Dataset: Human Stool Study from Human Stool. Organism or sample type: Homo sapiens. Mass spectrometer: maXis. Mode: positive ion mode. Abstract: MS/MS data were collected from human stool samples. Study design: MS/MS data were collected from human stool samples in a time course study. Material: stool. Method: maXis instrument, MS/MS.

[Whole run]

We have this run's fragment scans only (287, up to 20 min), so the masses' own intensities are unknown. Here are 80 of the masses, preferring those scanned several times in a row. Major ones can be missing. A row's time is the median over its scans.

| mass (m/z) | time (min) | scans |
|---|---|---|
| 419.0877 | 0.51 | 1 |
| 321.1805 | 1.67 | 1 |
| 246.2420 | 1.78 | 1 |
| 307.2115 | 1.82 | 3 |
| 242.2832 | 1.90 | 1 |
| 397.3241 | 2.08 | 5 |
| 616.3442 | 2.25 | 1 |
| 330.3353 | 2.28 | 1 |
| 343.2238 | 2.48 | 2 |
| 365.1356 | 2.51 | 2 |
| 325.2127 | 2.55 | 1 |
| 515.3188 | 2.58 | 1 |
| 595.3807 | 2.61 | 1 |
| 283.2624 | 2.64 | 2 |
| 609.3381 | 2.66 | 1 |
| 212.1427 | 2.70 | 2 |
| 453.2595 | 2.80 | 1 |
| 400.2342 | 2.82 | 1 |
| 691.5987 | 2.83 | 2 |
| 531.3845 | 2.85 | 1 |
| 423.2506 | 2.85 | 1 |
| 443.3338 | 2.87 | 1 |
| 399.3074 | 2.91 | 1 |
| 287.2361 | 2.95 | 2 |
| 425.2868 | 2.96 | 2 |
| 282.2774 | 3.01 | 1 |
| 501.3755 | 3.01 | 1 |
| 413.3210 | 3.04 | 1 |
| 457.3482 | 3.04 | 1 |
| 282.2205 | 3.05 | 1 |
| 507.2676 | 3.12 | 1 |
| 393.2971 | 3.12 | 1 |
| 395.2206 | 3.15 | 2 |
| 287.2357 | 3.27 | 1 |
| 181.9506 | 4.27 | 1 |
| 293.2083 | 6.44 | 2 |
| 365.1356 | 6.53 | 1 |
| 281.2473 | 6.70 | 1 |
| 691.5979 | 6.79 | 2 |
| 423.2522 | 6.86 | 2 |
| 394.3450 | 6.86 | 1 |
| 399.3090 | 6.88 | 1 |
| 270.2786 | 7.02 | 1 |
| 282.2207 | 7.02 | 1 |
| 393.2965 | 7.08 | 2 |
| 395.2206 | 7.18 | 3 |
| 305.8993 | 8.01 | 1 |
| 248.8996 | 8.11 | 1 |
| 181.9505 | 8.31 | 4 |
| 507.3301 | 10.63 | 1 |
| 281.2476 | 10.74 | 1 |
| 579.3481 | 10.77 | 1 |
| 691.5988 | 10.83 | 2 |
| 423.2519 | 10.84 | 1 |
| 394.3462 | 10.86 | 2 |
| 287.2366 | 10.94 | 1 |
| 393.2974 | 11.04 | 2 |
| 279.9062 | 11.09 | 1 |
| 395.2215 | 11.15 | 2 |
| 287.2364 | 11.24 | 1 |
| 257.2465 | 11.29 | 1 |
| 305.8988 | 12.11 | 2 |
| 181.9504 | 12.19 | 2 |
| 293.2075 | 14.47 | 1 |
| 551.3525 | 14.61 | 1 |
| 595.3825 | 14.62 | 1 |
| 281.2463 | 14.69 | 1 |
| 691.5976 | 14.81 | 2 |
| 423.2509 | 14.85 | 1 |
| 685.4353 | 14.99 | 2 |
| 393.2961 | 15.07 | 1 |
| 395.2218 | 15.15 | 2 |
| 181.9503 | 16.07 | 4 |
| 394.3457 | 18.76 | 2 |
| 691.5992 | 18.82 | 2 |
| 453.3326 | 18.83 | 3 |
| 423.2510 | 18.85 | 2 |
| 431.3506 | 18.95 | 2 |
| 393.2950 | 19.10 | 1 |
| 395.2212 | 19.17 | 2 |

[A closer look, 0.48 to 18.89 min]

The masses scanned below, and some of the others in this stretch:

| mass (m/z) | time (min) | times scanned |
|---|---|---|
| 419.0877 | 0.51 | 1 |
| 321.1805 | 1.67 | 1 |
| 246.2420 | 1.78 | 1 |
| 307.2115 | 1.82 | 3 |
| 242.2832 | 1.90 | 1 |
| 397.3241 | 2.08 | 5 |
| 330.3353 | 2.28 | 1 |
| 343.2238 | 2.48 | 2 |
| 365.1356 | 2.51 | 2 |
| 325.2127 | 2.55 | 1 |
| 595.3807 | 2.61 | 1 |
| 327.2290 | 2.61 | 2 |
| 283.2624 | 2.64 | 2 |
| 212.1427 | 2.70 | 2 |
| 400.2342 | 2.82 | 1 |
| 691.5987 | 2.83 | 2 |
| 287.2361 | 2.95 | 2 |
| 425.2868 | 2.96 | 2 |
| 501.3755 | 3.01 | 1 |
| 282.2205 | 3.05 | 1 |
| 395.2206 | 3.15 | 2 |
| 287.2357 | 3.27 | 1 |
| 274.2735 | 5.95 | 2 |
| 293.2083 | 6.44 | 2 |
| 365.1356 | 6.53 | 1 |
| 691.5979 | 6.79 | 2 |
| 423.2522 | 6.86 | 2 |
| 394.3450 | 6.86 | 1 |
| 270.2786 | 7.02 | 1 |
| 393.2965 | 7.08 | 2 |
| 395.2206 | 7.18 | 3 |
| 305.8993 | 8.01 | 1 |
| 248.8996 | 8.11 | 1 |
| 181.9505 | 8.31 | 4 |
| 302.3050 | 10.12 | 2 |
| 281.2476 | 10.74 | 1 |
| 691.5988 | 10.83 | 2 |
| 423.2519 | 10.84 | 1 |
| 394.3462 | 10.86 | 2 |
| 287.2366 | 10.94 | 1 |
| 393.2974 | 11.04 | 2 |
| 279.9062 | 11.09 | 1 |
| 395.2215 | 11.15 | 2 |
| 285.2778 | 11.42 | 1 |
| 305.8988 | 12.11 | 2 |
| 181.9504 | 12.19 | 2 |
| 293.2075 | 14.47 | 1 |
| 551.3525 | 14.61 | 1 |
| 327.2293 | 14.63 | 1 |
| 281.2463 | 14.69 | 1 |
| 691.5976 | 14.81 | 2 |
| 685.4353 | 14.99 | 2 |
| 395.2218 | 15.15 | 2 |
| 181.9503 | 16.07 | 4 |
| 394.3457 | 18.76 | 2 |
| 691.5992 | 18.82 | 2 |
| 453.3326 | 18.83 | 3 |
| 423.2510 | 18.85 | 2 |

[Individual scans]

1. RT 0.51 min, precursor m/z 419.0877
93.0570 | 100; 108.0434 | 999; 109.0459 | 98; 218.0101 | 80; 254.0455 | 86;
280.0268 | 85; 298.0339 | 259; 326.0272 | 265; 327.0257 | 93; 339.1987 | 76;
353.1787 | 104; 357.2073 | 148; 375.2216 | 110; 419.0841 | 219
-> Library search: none. Tentative formulas, best first: C22H15N2O7+ 0.17.

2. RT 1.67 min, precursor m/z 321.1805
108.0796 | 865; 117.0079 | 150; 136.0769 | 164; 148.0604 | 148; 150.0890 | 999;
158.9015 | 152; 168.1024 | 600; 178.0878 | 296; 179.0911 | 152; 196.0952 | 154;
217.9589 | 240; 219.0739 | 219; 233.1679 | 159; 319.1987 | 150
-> Tentative composition C17H25N2O4+.
Peak formulas, by exact mass:
  m/z 108.0796 C7H10N+
  m/z 136.0769 C8H10NO+
  m/z 148.0604 C5H10NO4+
  m/z 168.1024 C9H14NO2+
  m/z 178.0878 C10H12NO2+
  m/z 196.0952 C10H14NO3+
  m/z 219.0739 C11H11N2O3+

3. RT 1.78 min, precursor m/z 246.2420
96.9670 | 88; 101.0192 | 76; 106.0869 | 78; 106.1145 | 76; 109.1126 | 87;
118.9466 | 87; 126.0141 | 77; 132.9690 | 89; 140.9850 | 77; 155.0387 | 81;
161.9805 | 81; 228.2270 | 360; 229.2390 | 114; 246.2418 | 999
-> Tentative composition C14H32NO2+.

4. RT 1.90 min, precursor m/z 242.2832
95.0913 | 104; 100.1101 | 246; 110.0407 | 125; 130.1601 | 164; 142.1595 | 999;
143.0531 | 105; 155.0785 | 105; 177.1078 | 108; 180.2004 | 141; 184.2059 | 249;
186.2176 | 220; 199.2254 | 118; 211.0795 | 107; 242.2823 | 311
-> Tentatively Tetrabutylammonium, CCCC[N+](CCCC)(CCCC)CCCC (C16H36N, [M]+).

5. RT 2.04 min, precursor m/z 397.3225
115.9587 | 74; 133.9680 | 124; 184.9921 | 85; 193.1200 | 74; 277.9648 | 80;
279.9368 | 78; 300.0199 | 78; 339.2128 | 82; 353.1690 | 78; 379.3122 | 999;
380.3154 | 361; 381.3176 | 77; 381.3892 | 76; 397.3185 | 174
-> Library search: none. Tentative formulas, best first: C26H41N2O+ 0.21. Losses from the precursor: H2O to 379.3122.

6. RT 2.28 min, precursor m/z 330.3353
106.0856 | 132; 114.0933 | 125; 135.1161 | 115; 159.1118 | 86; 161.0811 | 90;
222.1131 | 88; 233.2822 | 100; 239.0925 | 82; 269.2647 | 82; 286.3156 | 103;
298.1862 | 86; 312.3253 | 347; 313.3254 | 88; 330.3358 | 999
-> Tentative composition C20H44NO2+. This scan alone may not settle the call.

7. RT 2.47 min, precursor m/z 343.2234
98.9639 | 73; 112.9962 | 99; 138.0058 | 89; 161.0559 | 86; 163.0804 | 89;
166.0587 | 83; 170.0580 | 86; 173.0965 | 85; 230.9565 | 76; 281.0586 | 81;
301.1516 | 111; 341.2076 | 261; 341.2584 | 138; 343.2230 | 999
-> Tentative composition C20H32NaO3+. This ion alone may not settle the call.

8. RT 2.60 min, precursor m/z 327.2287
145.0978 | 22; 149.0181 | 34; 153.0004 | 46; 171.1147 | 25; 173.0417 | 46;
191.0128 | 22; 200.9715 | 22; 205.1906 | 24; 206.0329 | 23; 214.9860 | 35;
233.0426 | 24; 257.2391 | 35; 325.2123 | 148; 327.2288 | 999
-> Tentative composition C20H32NaO2+. This ion alone may not settle the call.

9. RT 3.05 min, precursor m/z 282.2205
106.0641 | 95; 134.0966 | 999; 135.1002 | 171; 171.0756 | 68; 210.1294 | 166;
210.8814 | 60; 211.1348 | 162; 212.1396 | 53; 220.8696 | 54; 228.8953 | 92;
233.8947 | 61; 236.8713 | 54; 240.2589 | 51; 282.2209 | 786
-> Likely DBDPA, CC(C)(C)c1ccc(Nc2ccc(C(C)(C)C)cc2)cc1 or a close isomer (C20H27N, [M+H]+). Class: Benzene and substituted derivatives.
Peak formulas, by exact mass:
  m/z 106.0641 C7H8N+
  m/z 134.0966 C9H12N+
  m/z 210.1294 C15H16N+
  m/z 282.2209 C20H28N+ (precursor)
Possible structures for C20H27N [M+H]+ (probability):
  DBDPA, CC(C)(C)c1ccc(Nc2ccc(C(C)(C)C)cc2)cc1, p=0.43
  N-phenyl-4-(2,4,4-trimethylpentan-2-yl)aniline, CC(C)(C)CC(C)(C)c1ccc(Nc2ccccc2)cc1, p=0.24
  other, p=0.33

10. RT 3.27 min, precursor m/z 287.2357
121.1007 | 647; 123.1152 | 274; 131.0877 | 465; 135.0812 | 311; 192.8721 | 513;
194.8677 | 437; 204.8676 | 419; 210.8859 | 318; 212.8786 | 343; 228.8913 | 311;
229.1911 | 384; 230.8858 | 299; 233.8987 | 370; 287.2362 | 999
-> Tentative composition C20H31O+. Some main peaks are unassigned, so the spectrum may be mixed.

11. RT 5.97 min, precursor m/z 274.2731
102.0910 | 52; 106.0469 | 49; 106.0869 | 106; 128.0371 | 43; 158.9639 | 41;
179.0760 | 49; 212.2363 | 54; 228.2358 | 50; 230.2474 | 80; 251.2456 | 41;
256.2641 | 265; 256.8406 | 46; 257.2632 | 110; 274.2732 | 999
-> Tentative composition C16H36NO2+.

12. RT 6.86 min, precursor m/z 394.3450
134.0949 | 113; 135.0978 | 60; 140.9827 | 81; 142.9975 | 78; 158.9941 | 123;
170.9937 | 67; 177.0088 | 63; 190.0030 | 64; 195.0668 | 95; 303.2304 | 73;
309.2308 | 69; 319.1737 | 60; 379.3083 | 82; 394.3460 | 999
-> Tentative composition C28H44N+. This scan alone may not settle the call.

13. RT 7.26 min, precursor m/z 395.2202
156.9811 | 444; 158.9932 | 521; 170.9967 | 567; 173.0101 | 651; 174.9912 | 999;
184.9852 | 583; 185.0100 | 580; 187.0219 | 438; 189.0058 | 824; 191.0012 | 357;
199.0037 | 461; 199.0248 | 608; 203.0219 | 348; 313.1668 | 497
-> Likely metal adduct ion. This scan alone may not settle the call.

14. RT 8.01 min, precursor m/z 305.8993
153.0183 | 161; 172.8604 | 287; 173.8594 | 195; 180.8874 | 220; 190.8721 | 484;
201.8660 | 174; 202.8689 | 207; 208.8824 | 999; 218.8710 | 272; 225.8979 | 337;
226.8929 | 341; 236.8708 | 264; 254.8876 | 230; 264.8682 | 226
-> Likely inorganic or metal-containing ion. This scan alone may not settle the call.

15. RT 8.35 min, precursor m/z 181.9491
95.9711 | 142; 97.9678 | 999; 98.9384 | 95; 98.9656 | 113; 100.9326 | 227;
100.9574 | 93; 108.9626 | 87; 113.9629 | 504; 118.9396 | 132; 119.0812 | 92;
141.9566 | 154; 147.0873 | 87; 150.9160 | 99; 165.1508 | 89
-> Likely inorganic or metal-containing ion. This scan alone may not settle the call.

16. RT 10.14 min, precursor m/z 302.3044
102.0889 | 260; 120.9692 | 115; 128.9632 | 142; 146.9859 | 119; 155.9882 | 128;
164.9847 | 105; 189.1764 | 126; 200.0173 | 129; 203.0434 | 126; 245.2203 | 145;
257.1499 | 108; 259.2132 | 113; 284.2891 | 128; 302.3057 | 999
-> Tentative composition C18H40NO2+. Some main peaks are unassigned, so the spectrum may be mixed.

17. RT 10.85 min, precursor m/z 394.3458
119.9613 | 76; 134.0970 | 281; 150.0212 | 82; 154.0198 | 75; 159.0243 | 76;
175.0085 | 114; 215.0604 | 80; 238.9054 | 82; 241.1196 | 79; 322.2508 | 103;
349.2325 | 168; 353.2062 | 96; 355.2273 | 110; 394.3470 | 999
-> Tentative composition C28H44N+. The call may need more than this one scan.

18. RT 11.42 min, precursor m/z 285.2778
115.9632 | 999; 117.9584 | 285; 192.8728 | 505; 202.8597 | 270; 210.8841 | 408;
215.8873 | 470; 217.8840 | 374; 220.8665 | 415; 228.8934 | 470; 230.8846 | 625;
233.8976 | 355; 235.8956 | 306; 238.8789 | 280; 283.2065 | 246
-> Likely inorganic or metal-containing ion. This scan alone may not settle the call.

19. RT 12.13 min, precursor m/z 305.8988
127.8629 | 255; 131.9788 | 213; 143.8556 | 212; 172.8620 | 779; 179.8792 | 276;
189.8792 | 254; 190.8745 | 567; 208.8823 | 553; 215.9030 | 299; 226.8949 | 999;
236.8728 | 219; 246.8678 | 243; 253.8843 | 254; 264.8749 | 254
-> Likely inorganic or metal-containing ion. This scan alone may not settle the call.

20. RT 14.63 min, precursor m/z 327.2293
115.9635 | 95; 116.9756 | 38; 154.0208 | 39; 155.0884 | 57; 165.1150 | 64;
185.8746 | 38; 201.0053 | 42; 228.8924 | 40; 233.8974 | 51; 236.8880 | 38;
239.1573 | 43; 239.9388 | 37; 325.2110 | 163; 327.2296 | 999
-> Tentative composition C20H32NaO2+. This ion alone may not settle the call.

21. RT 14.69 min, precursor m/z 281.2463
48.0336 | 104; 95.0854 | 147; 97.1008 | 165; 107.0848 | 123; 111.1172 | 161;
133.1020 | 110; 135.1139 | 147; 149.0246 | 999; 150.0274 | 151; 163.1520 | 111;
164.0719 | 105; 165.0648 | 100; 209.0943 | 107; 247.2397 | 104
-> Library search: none. No formula scored well. Low-mass fragments fit 111.1172 C8H15+, 97.1008 C7H13+.

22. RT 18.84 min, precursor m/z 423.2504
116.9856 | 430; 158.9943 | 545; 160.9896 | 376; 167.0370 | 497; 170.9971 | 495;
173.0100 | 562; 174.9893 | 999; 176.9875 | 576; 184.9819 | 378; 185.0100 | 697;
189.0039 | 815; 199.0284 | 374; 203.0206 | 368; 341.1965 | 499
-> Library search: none. No formula scored well.

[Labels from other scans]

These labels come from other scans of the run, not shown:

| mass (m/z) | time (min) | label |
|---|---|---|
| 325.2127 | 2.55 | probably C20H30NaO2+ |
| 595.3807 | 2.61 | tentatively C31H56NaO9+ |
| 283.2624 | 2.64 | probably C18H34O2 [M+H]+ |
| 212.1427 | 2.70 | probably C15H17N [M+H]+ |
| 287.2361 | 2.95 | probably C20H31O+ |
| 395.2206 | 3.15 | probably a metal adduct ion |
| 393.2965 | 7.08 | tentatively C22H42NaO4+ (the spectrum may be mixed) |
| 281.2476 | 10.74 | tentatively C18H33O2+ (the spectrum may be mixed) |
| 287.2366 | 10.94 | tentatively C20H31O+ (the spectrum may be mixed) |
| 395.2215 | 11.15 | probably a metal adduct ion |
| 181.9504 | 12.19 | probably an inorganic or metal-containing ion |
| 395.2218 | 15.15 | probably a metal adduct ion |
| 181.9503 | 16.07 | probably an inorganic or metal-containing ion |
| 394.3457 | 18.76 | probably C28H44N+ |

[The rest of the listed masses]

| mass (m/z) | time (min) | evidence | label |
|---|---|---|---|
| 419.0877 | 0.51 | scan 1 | not assigned |
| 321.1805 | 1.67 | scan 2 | tentatively C17H25N2O4+ |
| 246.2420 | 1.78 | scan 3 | tentatively C14H32NO2+ |
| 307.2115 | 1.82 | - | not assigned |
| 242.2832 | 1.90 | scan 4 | tentatively Tetrabutylammonium, C16H36N [M]+, usually a lab contaminant |
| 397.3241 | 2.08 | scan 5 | not assigned |
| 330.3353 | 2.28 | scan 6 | tentatively C20H44NO2+ |
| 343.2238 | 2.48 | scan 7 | tentatively C20H32NaO3+ |
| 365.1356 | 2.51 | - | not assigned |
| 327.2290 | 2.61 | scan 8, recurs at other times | tentatively C20H32NaO2+ (perhaps background, or a peak's tail) |
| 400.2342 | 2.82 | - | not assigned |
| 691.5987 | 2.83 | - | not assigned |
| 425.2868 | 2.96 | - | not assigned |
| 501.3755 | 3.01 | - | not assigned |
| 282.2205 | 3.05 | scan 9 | likely DBDPA or an isomer, C20H27N [M+H]+, usually a lab contaminant |
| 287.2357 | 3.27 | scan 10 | tentatively C20H31O+ (the spectrum may be mixed) |
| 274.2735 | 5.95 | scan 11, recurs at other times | tentatively C16H36NO2+ (perhaps background, or a peak's tail) |
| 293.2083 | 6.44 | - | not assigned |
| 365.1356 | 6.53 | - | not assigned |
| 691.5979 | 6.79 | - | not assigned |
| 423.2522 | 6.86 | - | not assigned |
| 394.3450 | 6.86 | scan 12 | tentatively C28H44N+ |
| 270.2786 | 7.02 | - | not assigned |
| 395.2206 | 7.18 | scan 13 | probably a metal adduct ion |
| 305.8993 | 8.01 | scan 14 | probably an inorganic or metal-containing ion |
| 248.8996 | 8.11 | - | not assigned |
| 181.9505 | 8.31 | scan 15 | probably an inorganic or metal-containing ion |
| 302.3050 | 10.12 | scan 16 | tentatively C18H40NO2+ (the spectrum may be mixed) |
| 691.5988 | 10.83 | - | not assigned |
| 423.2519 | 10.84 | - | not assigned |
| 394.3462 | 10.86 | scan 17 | tentatively C28H44N+ |
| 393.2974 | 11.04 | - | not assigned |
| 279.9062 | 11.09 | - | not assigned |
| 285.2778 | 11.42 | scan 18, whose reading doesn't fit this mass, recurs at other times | not assigned (perhaps background, or a peak's tail) |
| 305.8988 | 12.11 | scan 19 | probably an inorganic or metal-containing ion |
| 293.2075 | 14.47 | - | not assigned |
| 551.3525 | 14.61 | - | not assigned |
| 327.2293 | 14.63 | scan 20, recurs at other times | tentatively C20H32NaO2+ (perhaps background, or a peak's tail) |
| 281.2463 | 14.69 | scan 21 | not assigned |
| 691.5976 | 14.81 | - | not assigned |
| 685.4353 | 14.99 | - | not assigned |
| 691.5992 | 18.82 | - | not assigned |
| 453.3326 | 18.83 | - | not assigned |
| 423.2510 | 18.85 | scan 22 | not assigned |